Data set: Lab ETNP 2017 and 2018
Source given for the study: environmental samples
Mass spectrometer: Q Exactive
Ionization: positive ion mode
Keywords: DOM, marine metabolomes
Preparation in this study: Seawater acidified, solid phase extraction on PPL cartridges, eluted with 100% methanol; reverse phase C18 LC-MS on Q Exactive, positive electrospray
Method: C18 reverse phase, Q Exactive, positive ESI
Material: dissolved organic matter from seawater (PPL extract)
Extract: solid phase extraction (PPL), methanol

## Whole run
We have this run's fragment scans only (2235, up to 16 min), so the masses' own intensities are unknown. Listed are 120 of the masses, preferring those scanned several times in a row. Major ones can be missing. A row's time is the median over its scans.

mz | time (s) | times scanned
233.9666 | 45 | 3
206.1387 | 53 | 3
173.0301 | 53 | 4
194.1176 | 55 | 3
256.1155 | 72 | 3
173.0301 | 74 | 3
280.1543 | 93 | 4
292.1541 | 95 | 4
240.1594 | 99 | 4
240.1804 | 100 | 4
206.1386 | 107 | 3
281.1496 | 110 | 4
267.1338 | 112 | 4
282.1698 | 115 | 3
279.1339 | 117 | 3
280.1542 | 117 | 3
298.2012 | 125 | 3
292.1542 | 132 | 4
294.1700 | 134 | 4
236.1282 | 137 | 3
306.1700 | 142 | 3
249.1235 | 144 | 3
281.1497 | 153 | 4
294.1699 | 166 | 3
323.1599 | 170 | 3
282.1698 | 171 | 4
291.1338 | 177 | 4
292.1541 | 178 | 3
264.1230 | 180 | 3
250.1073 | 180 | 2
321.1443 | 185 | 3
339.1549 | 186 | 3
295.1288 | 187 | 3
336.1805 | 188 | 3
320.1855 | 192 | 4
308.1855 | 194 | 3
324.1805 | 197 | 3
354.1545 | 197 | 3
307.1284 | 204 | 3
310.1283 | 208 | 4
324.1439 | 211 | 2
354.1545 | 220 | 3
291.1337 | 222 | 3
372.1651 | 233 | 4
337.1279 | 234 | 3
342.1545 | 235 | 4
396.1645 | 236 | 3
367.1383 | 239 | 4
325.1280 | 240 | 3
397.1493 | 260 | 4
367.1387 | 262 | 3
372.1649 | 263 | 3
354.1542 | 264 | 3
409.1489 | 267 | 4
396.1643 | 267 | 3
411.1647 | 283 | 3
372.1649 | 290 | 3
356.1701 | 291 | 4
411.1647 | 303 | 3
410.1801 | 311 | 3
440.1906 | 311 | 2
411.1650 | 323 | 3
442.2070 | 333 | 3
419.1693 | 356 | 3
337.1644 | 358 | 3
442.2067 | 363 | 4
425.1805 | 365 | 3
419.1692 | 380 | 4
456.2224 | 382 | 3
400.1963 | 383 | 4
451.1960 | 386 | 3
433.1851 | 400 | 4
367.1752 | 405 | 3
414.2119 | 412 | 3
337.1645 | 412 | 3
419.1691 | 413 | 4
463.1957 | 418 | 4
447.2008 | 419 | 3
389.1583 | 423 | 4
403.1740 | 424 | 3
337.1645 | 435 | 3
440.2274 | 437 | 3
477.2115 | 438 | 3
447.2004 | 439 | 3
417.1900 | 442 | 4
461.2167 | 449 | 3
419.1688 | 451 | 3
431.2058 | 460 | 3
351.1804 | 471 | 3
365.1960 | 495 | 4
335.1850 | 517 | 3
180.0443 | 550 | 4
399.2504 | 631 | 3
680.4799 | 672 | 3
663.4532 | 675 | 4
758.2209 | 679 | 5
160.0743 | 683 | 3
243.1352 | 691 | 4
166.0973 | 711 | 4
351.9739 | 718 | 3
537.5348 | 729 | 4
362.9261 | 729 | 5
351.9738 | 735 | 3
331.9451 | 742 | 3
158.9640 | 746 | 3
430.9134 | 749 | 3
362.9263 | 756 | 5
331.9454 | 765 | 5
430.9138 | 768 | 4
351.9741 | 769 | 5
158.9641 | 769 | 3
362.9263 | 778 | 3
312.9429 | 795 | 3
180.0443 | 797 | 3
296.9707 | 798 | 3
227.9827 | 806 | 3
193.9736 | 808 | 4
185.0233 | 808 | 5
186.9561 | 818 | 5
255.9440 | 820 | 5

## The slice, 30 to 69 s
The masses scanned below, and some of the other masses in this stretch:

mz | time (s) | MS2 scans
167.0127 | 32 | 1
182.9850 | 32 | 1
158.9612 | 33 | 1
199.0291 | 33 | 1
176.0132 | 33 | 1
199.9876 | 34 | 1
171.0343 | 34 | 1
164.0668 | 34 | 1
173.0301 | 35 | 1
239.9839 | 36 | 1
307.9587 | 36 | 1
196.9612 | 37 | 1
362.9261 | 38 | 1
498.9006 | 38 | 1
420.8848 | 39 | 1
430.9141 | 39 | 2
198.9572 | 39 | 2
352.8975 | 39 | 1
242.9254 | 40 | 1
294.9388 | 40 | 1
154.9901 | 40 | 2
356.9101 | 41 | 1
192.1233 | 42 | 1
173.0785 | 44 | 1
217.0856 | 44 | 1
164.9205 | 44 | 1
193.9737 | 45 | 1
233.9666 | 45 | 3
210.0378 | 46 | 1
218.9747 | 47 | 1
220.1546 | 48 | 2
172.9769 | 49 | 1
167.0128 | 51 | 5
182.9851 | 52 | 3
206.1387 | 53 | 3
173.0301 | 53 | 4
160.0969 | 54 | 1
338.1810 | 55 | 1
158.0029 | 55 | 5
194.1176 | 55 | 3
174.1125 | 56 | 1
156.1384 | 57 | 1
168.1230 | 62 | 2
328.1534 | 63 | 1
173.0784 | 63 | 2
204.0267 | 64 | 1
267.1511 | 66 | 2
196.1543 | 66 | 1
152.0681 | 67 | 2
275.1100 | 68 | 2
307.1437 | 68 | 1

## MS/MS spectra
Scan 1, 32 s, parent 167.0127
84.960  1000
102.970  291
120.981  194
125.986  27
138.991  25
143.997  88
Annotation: Likely inorganic or metal-containing ion. Confidence 0.80.

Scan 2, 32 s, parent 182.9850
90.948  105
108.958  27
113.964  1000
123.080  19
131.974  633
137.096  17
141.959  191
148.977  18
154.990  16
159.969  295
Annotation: Likely inorganic or metal-containing ion. Confidence 0.80.

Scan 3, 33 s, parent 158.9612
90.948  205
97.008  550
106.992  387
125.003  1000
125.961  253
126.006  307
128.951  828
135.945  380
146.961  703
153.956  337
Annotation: Probably not a sample metabolite as such: iron adduct ion, FeC3H5NO3+. Confidence 0.97.

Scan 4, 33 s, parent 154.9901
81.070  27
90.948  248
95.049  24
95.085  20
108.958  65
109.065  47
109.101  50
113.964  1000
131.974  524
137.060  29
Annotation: Probably not a sample metabolite as such: iron adduct ion, FeC4H7N2O+. Confidence 0.92.

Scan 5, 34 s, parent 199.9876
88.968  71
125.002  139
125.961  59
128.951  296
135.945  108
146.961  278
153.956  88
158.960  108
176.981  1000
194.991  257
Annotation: Likely inorganic or metal-containing ion. Confidence 0.80.

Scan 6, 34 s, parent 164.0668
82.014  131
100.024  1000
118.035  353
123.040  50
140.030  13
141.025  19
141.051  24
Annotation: Probably not a sample metabolite as such: magnesium adduct ion, MgC6H10N3O+. Confidence 0.56.

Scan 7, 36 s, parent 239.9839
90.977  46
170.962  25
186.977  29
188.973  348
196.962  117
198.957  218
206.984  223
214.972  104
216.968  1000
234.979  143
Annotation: Likely inorganic or metal-containing ion. Confidence 0.80.

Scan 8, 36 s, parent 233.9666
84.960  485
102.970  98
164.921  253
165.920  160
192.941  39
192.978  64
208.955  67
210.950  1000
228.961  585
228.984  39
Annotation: Likely inorganic or metal-containing ion. Confidence 0.80.

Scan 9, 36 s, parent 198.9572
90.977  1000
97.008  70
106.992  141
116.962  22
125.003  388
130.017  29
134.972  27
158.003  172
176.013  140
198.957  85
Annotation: Likely inorganic or metal-containing ion. A better scan would help confirm this. Confidence 0.76.

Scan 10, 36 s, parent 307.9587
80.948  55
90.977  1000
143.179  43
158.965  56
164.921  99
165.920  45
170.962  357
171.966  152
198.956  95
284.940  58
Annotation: Likely inorganic or metal-containing ion. Confidence 0.80.

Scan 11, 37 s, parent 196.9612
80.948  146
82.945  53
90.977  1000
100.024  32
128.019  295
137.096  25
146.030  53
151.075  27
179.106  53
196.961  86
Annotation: Likely inorganic or metal-containing ion. A better scan would help confirm this. Confidence 0.78.

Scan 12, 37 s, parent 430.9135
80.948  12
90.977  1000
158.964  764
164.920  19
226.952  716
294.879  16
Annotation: Likely salt cluster ion. Confidence 0.84.

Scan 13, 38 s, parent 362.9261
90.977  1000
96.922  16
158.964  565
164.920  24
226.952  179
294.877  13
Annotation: Likely salt cluster ion. Confidence 0.94.

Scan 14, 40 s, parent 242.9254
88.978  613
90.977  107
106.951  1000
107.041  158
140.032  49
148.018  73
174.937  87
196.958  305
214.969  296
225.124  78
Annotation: Likely inorganic or metal-containing ion. A better scan would help confirm this. Confidence 0.78.

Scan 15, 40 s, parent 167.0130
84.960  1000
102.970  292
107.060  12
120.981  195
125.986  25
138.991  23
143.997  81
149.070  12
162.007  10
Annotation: Likely inorganic or metal-containing ion. Confidence 0.80.

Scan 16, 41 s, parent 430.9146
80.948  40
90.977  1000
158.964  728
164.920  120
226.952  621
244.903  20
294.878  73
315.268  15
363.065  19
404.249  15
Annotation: Likely salt cluster ion. Confidence 0.84.

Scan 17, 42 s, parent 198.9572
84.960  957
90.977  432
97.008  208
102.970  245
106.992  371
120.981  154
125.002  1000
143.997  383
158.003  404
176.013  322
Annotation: Likely inorganic or metal-containing ion. A better scan would help confirm this. Confidence 0.78.

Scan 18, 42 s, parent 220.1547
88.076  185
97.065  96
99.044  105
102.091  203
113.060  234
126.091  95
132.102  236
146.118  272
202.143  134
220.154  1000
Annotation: C10H22NO4+; most likely C10H21NO4 as [M+H]+. No structure assigned. Confidence 0.85.
Peak formulas, by exact mass: 88.076: C4H10NO+; 97.065: C6H9O+; 99.044: C5H7O2+; 102.091: C5H12NO+; 113.060: C6H9O2+; 126.091: C7H12NO+; 132.102: C6H14NO2+ loss of C4H8O2; 146.118: C7H16NO2+ loss of C3H6O2; 202.143: C10H20NO3+ loss of H2O; 220.154: C10H22NO4+ (precursor)

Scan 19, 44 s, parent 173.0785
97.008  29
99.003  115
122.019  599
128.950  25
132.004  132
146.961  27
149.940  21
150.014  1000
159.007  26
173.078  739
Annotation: Ion formula C6H14NaO4+; adduct and structure open. This ion alone may not settle the call. Some main peaks are unassigned, so the spectrum may be mixed.

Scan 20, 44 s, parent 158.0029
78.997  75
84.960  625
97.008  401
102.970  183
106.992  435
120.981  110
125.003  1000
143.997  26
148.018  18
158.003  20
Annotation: Probably not a sample metabolite as such: calcium adduct ion, CaC6H4N3+. Confidence 0.67.

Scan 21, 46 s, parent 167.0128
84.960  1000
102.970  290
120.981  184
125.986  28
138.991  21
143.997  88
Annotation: Likely inorganic or metal-containing ion. Confidence 0.80.

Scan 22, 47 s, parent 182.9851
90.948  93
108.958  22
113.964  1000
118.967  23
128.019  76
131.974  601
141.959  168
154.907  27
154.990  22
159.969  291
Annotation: Likely inorganic or metal-containing ion. A better scan would help confirm this. Confidence 0.78.

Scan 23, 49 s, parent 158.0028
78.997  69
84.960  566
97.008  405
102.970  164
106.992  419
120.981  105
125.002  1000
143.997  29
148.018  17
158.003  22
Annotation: Probably not a sample metabolite as such: calcium adduct ion, CaC6H4N3+. Confidence 0.67.

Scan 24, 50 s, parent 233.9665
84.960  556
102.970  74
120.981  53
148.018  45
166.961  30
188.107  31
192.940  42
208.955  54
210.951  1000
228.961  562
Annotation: Likely inorganic or metal-containing ion. Confidence 0.80.

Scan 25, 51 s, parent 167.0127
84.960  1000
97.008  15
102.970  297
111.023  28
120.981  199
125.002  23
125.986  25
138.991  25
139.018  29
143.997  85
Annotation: Likely inorganic or metal-containing ion. Confidence 0.80.

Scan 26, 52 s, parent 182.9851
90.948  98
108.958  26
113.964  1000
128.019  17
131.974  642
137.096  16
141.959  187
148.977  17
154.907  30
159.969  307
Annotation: Likely inorganic or metal-containing ion. Confidence 0.80.

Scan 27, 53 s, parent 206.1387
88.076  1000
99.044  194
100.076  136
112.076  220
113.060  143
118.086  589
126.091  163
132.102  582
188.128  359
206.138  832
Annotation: Ion formula C9H20NO4+; adduct and structure open. Confidence 1.00.
Peak formulas, by exact mass: 88.076: C4H10NO+; 99.044: C5H7O2+; 100.076: C5H10NO+; 112.076: C6H10NO+; 113.060: C6H9O2+; 118.086: C5H12NO2+ loss of C4H8O2; 126.091: C7H12NO+; 132.102: C6H14NO2+ loss of C3H6O2; 188.128: C9H18NO3+ loss of H2O; 206.138: C9H20NO4+ (precursor)

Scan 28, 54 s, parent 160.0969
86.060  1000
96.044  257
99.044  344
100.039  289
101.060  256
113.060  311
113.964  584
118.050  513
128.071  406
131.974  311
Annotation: C7H14NO3+; most likely C7H13NO3 as [M+H]+. No structure assigned. Confidence 0.93.
Peak formulas, by exact mass: 86.060: C4H8NO+ loss of C3H6O2; 96.044: C5H6NO+; 99.044: C5H7O2+ loss of C2H7NO; 100.039: C4H6NO2+ loss of C3H8O; 101.060: C5H9O2+ loss of C2H5NO; 113.060: C6H9O2+ loss of CH5NO; 118.050: C4H8NO3+ loss of C3H6; 128.071: C6H10NO2+ loss of CH4O

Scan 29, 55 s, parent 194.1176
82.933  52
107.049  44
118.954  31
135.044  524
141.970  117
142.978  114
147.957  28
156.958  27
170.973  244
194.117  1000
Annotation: Ion formula C11H16NO2+; adduct and structure open. A better scan would help confirm this. Confidence 0.97.
Peak formulas, by exact mass: 107.049: C7H7O+ loss of C4H9NO; 135.044: C8H7O2+ loss of C3H9N; 194.117: C11H16NO2+ (precursor)

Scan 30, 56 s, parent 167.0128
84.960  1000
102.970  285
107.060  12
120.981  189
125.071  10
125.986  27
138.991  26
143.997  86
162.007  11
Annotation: Likely inorganic or metal-containing ion. Confidence 0.80.

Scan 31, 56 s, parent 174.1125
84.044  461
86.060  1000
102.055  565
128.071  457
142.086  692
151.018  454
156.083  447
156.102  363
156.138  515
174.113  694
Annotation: Ion formula C8H16NO3+; adduct and structure open. Confidence 0.99.
Peak formulas, by exact mass: 84.044: C4H6NO+ loss of C4H10O2; 86.060: C4H8NO+ loss of C4H8O2; 102.055: C4H8NO2+ loss of C4H8O; 128.071: C6H10NO2+ loss of C2H6O; 142.086: C7H12NO2+ loss of CH4O; 156.102: C8H14NO2+ loss of H2O; 174.113: C8H16NO3+ (precursor)

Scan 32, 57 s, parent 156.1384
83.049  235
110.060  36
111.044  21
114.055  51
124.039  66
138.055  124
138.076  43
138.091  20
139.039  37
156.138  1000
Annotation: Ion formula C9H18NO+; adduct and structure open.

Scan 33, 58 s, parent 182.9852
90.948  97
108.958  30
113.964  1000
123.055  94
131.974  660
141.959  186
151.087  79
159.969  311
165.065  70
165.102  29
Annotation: Likely inorganic or metal-containing ion. Confidence 0.80.

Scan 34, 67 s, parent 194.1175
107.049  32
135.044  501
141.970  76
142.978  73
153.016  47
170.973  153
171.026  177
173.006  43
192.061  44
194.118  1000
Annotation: Ion formula C11H16NO2+; adduct and structure open. A better scan would help confirm this. Confidence 0.96.
Peak formulas, by exact mass: 107.049: C7H7O+ loss of C4H9NO; 135.044: C8H7O2+ loss of C3H9N; 194.118: C11H16NO2+ (precursor)

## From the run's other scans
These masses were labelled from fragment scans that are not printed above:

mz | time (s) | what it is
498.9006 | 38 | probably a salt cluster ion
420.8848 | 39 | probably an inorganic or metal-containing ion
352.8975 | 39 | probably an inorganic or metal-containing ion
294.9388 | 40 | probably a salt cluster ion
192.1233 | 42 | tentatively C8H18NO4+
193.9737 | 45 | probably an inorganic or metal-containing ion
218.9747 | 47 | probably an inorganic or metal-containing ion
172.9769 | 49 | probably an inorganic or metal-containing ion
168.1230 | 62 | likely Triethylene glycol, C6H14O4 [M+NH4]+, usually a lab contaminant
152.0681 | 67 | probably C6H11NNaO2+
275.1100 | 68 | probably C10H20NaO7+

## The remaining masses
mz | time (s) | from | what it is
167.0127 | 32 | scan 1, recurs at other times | probably an inorganic or metal-containing ion (perhaps background, or a peak's tail)
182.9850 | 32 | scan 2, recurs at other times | probably an inorganic or metal-containing ion (perhaps background, or a peak's tail)
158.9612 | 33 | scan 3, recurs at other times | probably an iron adduct ion (perhaps background, or a peak's tail)
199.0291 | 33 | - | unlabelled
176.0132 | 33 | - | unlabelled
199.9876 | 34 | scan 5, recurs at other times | probably an inorganic or metal-containing ion (perhaps background, or a peak's tail)
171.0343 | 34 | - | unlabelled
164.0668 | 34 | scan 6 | probably a magnesium adduct ion
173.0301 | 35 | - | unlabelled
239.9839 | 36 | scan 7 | probably an inorganic or metal-containing ion
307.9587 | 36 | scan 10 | probably an inorganic or metal-containing ion
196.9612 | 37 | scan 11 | probably an inorganic or metal-containing ion
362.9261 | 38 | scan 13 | probably a salt cluster ion
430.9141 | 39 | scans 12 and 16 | probably a salt cluster ion
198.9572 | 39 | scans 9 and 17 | probably an inorganic or metal-containing ion
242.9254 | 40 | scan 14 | probably an inorganic or metal-containing ion
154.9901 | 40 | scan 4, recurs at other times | probably an iron adduct ion (perhaps background, or a peak's tail)
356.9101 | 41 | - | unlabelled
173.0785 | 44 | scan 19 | probably C6H14NaO4+ (the spectrum may be mixed)
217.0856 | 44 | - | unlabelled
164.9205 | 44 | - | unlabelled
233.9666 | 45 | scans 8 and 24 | probably an inorganic or metal-containing ion
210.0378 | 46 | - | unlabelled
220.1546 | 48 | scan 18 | probably C10H21NO4 [M+H]+
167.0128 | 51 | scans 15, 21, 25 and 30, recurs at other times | probably an inorganic or metal-containing ion (perhaps background, or a peak's tail)
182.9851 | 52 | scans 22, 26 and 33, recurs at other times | probably an inorganic or metal-containing ion (perhaps background, or a peak's tail)
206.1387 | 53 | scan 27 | C9H20NO4+
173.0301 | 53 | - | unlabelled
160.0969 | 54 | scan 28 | probably C7H13NO3 [M+H]+
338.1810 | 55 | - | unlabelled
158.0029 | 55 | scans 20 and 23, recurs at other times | probably a calcium adduct ion (perhaps background, or a peak's tail)
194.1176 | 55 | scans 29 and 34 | probably C11H16NO2+
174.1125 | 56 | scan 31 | C8H16NO3+
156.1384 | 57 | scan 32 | probably C9H18NO+
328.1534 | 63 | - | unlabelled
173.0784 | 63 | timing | probably [M+Na]+ of the molecule that gives 168.1230 (likely Triethylene glycol), usually a lab contaminant
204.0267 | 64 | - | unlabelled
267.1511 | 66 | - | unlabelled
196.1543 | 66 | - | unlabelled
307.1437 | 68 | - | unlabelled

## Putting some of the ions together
- At 62 s, 2 masses probably come from one molecule, likely Triethylene glycol (C6H14O4), usually a lab contaminant: 168.1230 [M+NH4]+ and 173.0784 [M+Na]+.